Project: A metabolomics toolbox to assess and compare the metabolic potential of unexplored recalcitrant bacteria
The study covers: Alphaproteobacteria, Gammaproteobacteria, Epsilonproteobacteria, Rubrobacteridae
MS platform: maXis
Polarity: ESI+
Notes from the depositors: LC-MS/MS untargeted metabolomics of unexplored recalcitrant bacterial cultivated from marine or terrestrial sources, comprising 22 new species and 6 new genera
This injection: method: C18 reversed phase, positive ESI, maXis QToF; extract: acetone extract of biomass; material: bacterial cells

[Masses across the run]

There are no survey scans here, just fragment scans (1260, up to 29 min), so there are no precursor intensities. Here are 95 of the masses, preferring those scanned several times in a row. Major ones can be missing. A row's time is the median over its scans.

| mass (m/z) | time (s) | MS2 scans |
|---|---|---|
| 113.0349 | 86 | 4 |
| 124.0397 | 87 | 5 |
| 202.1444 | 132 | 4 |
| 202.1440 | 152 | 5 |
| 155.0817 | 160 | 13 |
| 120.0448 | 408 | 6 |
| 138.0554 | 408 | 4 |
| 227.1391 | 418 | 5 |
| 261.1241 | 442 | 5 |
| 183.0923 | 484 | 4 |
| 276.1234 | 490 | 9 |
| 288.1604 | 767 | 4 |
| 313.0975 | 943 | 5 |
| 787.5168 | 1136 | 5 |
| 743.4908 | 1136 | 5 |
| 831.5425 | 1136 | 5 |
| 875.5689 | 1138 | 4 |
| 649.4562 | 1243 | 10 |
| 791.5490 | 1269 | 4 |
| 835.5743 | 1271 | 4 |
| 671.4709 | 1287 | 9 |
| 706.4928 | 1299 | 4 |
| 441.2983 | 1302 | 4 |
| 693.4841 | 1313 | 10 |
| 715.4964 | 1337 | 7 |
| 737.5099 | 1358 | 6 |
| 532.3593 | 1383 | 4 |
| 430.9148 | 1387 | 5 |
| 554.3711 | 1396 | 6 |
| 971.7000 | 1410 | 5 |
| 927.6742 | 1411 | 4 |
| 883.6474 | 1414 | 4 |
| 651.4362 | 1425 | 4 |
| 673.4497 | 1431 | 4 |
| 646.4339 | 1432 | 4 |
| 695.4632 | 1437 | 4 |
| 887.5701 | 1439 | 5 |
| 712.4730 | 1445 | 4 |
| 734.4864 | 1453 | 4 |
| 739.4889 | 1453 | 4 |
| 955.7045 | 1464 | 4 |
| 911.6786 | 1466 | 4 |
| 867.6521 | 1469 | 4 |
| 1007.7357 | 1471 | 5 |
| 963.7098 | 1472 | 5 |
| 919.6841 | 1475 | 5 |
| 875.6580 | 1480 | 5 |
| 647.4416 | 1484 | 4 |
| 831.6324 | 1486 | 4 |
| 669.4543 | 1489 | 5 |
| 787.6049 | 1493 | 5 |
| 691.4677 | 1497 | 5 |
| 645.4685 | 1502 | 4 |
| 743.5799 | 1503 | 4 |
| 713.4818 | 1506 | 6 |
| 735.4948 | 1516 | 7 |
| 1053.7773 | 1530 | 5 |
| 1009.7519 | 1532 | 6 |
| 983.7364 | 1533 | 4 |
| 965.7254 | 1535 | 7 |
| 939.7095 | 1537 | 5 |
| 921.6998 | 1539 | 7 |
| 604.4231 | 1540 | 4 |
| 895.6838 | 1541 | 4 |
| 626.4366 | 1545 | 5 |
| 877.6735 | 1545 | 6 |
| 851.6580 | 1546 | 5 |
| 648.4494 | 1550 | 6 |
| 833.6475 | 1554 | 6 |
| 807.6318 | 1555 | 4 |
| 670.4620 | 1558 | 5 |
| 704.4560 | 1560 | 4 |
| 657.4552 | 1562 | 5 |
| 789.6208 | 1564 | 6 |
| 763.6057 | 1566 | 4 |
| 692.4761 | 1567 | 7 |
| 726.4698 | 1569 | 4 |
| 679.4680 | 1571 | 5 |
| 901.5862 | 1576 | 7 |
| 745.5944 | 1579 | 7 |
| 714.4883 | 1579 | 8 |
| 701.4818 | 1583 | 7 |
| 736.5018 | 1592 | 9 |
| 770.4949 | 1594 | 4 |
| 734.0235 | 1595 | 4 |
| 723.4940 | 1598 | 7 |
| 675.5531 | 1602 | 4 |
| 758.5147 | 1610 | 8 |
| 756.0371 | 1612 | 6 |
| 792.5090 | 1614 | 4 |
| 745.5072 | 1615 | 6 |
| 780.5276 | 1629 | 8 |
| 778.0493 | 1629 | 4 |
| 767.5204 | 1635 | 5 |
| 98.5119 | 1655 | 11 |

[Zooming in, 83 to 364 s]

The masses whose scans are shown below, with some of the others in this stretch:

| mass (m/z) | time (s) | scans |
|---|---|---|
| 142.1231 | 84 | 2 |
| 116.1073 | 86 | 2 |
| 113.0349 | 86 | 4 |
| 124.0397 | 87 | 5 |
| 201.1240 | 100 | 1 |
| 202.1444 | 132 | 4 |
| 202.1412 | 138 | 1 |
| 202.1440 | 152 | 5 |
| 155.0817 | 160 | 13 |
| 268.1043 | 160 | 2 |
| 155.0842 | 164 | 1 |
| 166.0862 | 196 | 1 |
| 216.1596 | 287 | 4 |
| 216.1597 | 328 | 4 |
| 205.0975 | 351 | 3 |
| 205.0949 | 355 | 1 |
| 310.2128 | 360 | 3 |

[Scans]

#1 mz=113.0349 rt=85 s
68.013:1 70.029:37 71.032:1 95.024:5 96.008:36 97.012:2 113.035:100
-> Likely Uracil, O=c1cc[nH]c(=O)[nH]1 (C4H4N2O2, [M+H]+). Class: Diazines.
Candidates for C4H4N2O2 [M+H]+, with the chance of each: 80% Uracil, O=c1cc[nH]c(=O)[nH]1; 20% other
Peaks: 70.029 C3H4NO+ (loss of HNCO); 95.024 C4H3N2O+ (loss of H2O); 96.008 C4H2NO2+ (loss of NH3); 113.035 precursor

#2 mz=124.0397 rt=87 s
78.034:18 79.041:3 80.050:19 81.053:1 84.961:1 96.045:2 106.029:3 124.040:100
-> Likely nicotinic acid, O=C(O)c1cccnc1 (C6H5NO2, [M+H]+). Class: Pyridines and derivatives.
Candidates for C6H5NO2 [M+H]+, with the chance of each: 89% nicotinic acid, O=C(O)c1cccnc1; 11% other
Peaks: 78.034 C5H4N+ (loss of CH2O2); 79.041 C5H5N+•; 80.050 C5H6N+ (loss of CO2); 96.045 C5H6NO+ (loss of CO); 106.029 C6H4NO+ (loss of H2O); 124.040 precursor

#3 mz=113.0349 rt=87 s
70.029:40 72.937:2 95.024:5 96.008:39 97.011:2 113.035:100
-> Likely Uracil, O=c1cc[nH]c(=O)[nH]1 (C4H4N2O2, [M+H]+). Class: Diazines.
Candidates for C4H4N2O2 [M+H]+, with the chance of each: 80% Uracil, O=c1cc[nH]c(=O)[nH]1; 20% other
Peaks: 70.029 C3H4NO+ (loss of HNCO); 95.024 C4H3N2O+ (loss of H2O); 96.008 C4H2NO2+ (loss of NH3); 113.035 precursor

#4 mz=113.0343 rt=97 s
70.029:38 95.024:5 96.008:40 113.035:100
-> Likely Uracil, O=c1cc[nH]c(=O)[nH]1 (C4H4N2O2, [M+H]+). Class: Diazines.
Candidates for C4H4N2O2 [M+H]+, with the chance of each: 80% Uracil, O=c1cc[nH]c(=O)[nH]1; 20% other
Peaks: 70.029 C3H4NO+ (loss of HNCO); 95.024 C4H3N2O+ (loss of H2O); 96.008 C4H2NO2+ (loss of NH3); 113.035 precursor

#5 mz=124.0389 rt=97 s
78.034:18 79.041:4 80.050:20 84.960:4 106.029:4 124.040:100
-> [M+H]+ of C6H5NO2; best candidate, uncertain: nicotinic acid, O=C(O)c1cccnc1.
Candidates for C6H5NO2 [M+H]+, with the chance of each: 58% nicotinic acid, O=C(O)c1cccnc1; 5% Isonicotinic acid, O=C(O)c1ccncc1; 3% C=C1N=CC=C1C(=O)O (in silico); 34% other
Peaks: 78.034 C5H4N+ (loss of CH2O2); 79.041 C5H5N+•; 80.050 C5H6N+ (loss of CO2); 106.029 C6H4NO+ (loss of H2O); 124.040 precursor

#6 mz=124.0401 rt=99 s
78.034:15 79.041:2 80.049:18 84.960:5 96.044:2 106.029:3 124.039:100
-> Likely nicotinic acid, O=C(O)c1cccnc1 (C6H5NO2, [M+H]+). Class: Pyridines and derivatives.
Candidates for C6H5NO2 [M+H]+, with the chance of each: 79% nicotinic acid, O=C(O)c1cccnc1; 21% other
Peaks: 78.034 C5H4N+ (loss of CH2O2); 80.049 C5H6N+ (loss of CO2); 96.044 C5H6NO+ (loss of CO); 106.029 C6H4NO+ (loss of H2O); 124.039 precursor

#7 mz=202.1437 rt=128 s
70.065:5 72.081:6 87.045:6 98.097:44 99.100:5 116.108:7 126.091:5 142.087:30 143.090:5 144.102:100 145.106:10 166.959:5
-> Likely CC(=O)CC(C)NC(C(=O)O)C(C)C (C10H19NO3, [M+H]+). Class: Carboxylic acids and derivatives.
Candidates for C10H19NO3 [M+H]+, with the chance of each: 70% CC(=O)CC(C)NC(C(=O)O)C(C)C; 30% other
Peaks: 70.065 C4H8N+ (loss of C6H12O3); 72.081 C4H10N+ valine immonium; 87.045 C4H7O2+ (loss of C6H13NO); 98.097 C6H12N+ (loss of C4H8O3); 116.108 C6H14NO+ (loss of C4H6O2); 126.091 C7H12NO+ (loss of C3H8O2); 142.087 C7H12NO2+ (loss of C3H8O); 144.102 C7H14NO2+ (*C(C)NC(C(=O)O)C(C)C)

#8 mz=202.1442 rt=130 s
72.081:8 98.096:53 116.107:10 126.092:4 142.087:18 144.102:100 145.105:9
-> Likely CC(=O)CC(C)NC(C(=O)O)C(C)C (C10H19NO3, [M+H]+). Class: Carboxylic acids and derivatives.
Candidates for C10H19NO3 [M+H]+, with the chance of each: 71% CC(=O)CC(C)NC(C(=O)O)C(C)C; 29% other
Peaks: 72.081 C4H10N+ valine immonium; 98.096 C6H12N+ (loss of C4H8O3); 116.107 C6H14NO+ (loss of C4H6O2); 126.092 C7H12NO+ (loss of C3H8O2); 142.087 C7H12NO2+ (loss of C3H8O); 144.102 C7H14NO2+ (*C(C)NC(C(=O)O)C(C)C)

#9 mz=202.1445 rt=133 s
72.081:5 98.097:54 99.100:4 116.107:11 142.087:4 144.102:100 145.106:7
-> Likely CC(=O)CC(C)NC(C(=O)O)C(C)C (C10H19NO3, [M+H]+). Class: Carboxylic acids and derivatives.
Candidates for C10H19NO3 [M+H]+, with the chance of each: 72% CC(=O)CC(C)NC(C(=O)O)C(C)C; 28% other
Peaks: 72.081 C4H10N+ valine immonium; 98.097 C6H12N+ (loss of C4H8O3); 116.107 C6H14NO+ (loss of C4H6O2); 144.102 C7H14NO2+ (*C(C)NC(C(=O)O)C(C)C)

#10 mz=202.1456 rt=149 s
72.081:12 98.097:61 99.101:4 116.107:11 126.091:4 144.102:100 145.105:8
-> [M+H]+ of C10H19NO3; best candidate, uncertain: CC(=O)CC(C)NC(C(=O)O)C(C)C. Class: Carboxylic acids and derivatives. A better scan would help confirm this.
Candidates for C10H19NO3 [M+H]+, with the chance of each: 64% CC(=O)CC(C)NC(C(=O)O)C(C)C; 36% other
Peaks: 72.081 C4H10N+ (loss of C6H10O3); 98.097 C6H12N+ (loss of C4H8O3); 116.107 C6H14NO+ (loss of C4H6O2); 126.091 C7H12NO+ (loss of C3H8O2); 144.102 C7H14NO2+ (loss of C3H6O)

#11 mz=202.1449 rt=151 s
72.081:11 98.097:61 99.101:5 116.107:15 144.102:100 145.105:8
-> Likely CC(=O)CC(C)NC(C(=O)O)C(C)C (C10H19NO3, [M+H]+). Class: Carboxylic acids and derivatives.
Candidates for C10H19NO3 [M+H]+, with the chance of each: 72% CC(=O)CC(C)NC(C(=O)O)C(C)C; 28% other
Peaks: 72.081 C4H10N+ valine immonium; 98.097 C6H12N+ (loss of C4H8O3); 116.107 C6H14NO+ (loss of C4H6O2); 144.102 C7H14NO2+ (*C(C)NC(C(=O)O)C(C)C)

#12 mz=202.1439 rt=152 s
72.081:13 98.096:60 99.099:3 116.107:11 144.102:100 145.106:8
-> Likely CC(=O)CC(C)NC(C(=O)O)C(C)C (C10H19NO3, [M+H]+). Class: Carboxylic acids and derivatives.
Candidates for C10H19NO3 [M+H]+, with the chance of each: 72% CC(=O)CC(C)NC(C(=O)O)C(C)C; 28% other
Peaks: 72.081 C4H10N+ valine immonium; 98.096 C6H12N+ (loss of C4H8O3); 116.107 C6H14NO+ (loss of C4H6O2); 144.102 C7H14NO2+ (*C(C)NC(C(=O)O)C(C)C)

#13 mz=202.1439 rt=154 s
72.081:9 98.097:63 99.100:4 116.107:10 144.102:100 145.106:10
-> Likely CC(=O)CC(C)NC(C(=O)O)C(C)C (C10H19NO3, [M+H]+). Class: Carboxylic acids and derivatives.
Candidates for C10H19NO3 [M+H]+, with the chance of each: 72% CC(=O)CC(C)NC(C(=O)O)C(C)C; 28% other
Peaks: 72.081 C4H10N+ valine immonium; 98.097 C6H12N+ (loss of C4H8O3); 116.107 C6H14NO+ (loss of C4H6O2); 144.102 C7H14NO2+ (*C(C)NC(C(=O)O)C(C)C)

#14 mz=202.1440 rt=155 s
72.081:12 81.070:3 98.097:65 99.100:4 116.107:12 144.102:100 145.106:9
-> Likely CC(=O)CC(C)NC(C(=O)O)C(C)C (C10H19NO3, [M+H]+). Class: Carboxylic acids and derivatives.
Candidates for C10H19NO3 [M+H]+, with the chance of each: 72% CC(=O)CC(C)NC(C(=O)O)C(C)C; 28% other
Peaks: 72.081 C4H10N+ valine immonium; 98.097 C6H12N+ (loss of C4H8O3); 116.107 C6H14NO+ (loss of C4H6O2); 144.102 C7H14NO2+ (*C(C)NC(C(=O)O)C(C)C)

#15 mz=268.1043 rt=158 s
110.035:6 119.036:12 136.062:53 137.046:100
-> [M+H]+ of C10H13N5O4; best candidate, uncertain: Adenosine, Nc1ncnc2c1ncn2C1OC(CO)C(O)C1O. Class: Purine nucleosides.
Candidates for C10H13N5O4 [M+H]+, with the chance of each: 66% Adenosine, Nc1ncnc2c1ncn2C1OC(CO)C(O)C1O; 34% other
Peaks: 110.035 C4H4N3O+ (loss of C6H10N2O3); 119.036 C5H3N4+ (loss of C5H11NO4); 136.062 C5H6N5+ (loss of C5H8O4); 137.046 C5H5N4O+ (loss of C5H9NO3)

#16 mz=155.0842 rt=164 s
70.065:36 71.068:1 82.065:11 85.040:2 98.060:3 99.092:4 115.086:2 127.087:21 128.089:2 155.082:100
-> Not annotated.

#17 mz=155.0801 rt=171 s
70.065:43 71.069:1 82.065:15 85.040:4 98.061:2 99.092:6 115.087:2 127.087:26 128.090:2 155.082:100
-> Small ions: 99.092 C5H11N2+, 85.040 C3H5N2O+, 82.065 C5H8N+, 70.065 C4H8N+. Commonly read as 70.065 (proline immonium), though other structures fit.

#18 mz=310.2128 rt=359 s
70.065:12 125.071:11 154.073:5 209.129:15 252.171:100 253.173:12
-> Formula candidates: C16H28N3O3+, score 0.82. If right, neutral C16H27N3O3, [M+H]+. Under C16H28N3O3+: fragment formulas: 252.171 C13H22N3O2+, 209.129 C11H17N2O2+, 125.071 C6H9N2O+, 70.065 C4H8N+.

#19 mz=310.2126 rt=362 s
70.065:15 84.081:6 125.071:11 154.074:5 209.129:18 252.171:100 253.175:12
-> Formula candidates: C16H28N3O3+, score 0.82. If right, neutral C16H27N3O3, [M+H]+. Under C16H28N3O3+: assigned ions: 252.171 C13H22N3O2+, 209.129 C11H17N2O2+, 125.071 C6H9N2O+, 84.081 C5H10N+, 70.065 C4H8N+.

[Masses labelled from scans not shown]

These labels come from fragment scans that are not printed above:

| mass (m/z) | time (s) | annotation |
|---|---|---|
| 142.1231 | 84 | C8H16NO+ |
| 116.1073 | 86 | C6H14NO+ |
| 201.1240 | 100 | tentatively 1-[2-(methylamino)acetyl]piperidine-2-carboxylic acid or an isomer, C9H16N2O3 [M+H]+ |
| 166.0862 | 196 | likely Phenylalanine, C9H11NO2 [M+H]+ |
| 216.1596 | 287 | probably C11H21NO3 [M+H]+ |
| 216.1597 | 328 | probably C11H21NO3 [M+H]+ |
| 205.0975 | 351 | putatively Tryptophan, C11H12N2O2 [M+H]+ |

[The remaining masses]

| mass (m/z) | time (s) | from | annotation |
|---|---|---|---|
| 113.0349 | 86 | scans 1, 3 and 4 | likely Uracil, C4H4N2O2 [M+H]+ |
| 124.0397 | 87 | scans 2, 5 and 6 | likely nicotinic acid, C6H5NO2 [M+H]+ |
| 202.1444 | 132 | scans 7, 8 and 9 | likely CC(=O)CC(C)NC(C(=O)O)C(C)C, C10H19NO3 [M+H]+ |
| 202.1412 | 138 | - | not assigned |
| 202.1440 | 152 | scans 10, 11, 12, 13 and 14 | likely CC(=O)CC(C)NC(C(=O)O)C(C)C, C10H19NO3 [M+H]+ |
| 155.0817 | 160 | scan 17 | not assigned |
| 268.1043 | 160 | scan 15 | tentatively Adenosine, C10H13N5O4 [M+H]+ |
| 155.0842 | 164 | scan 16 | not assigned |
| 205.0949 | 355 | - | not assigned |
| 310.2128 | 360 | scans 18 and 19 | not assigned |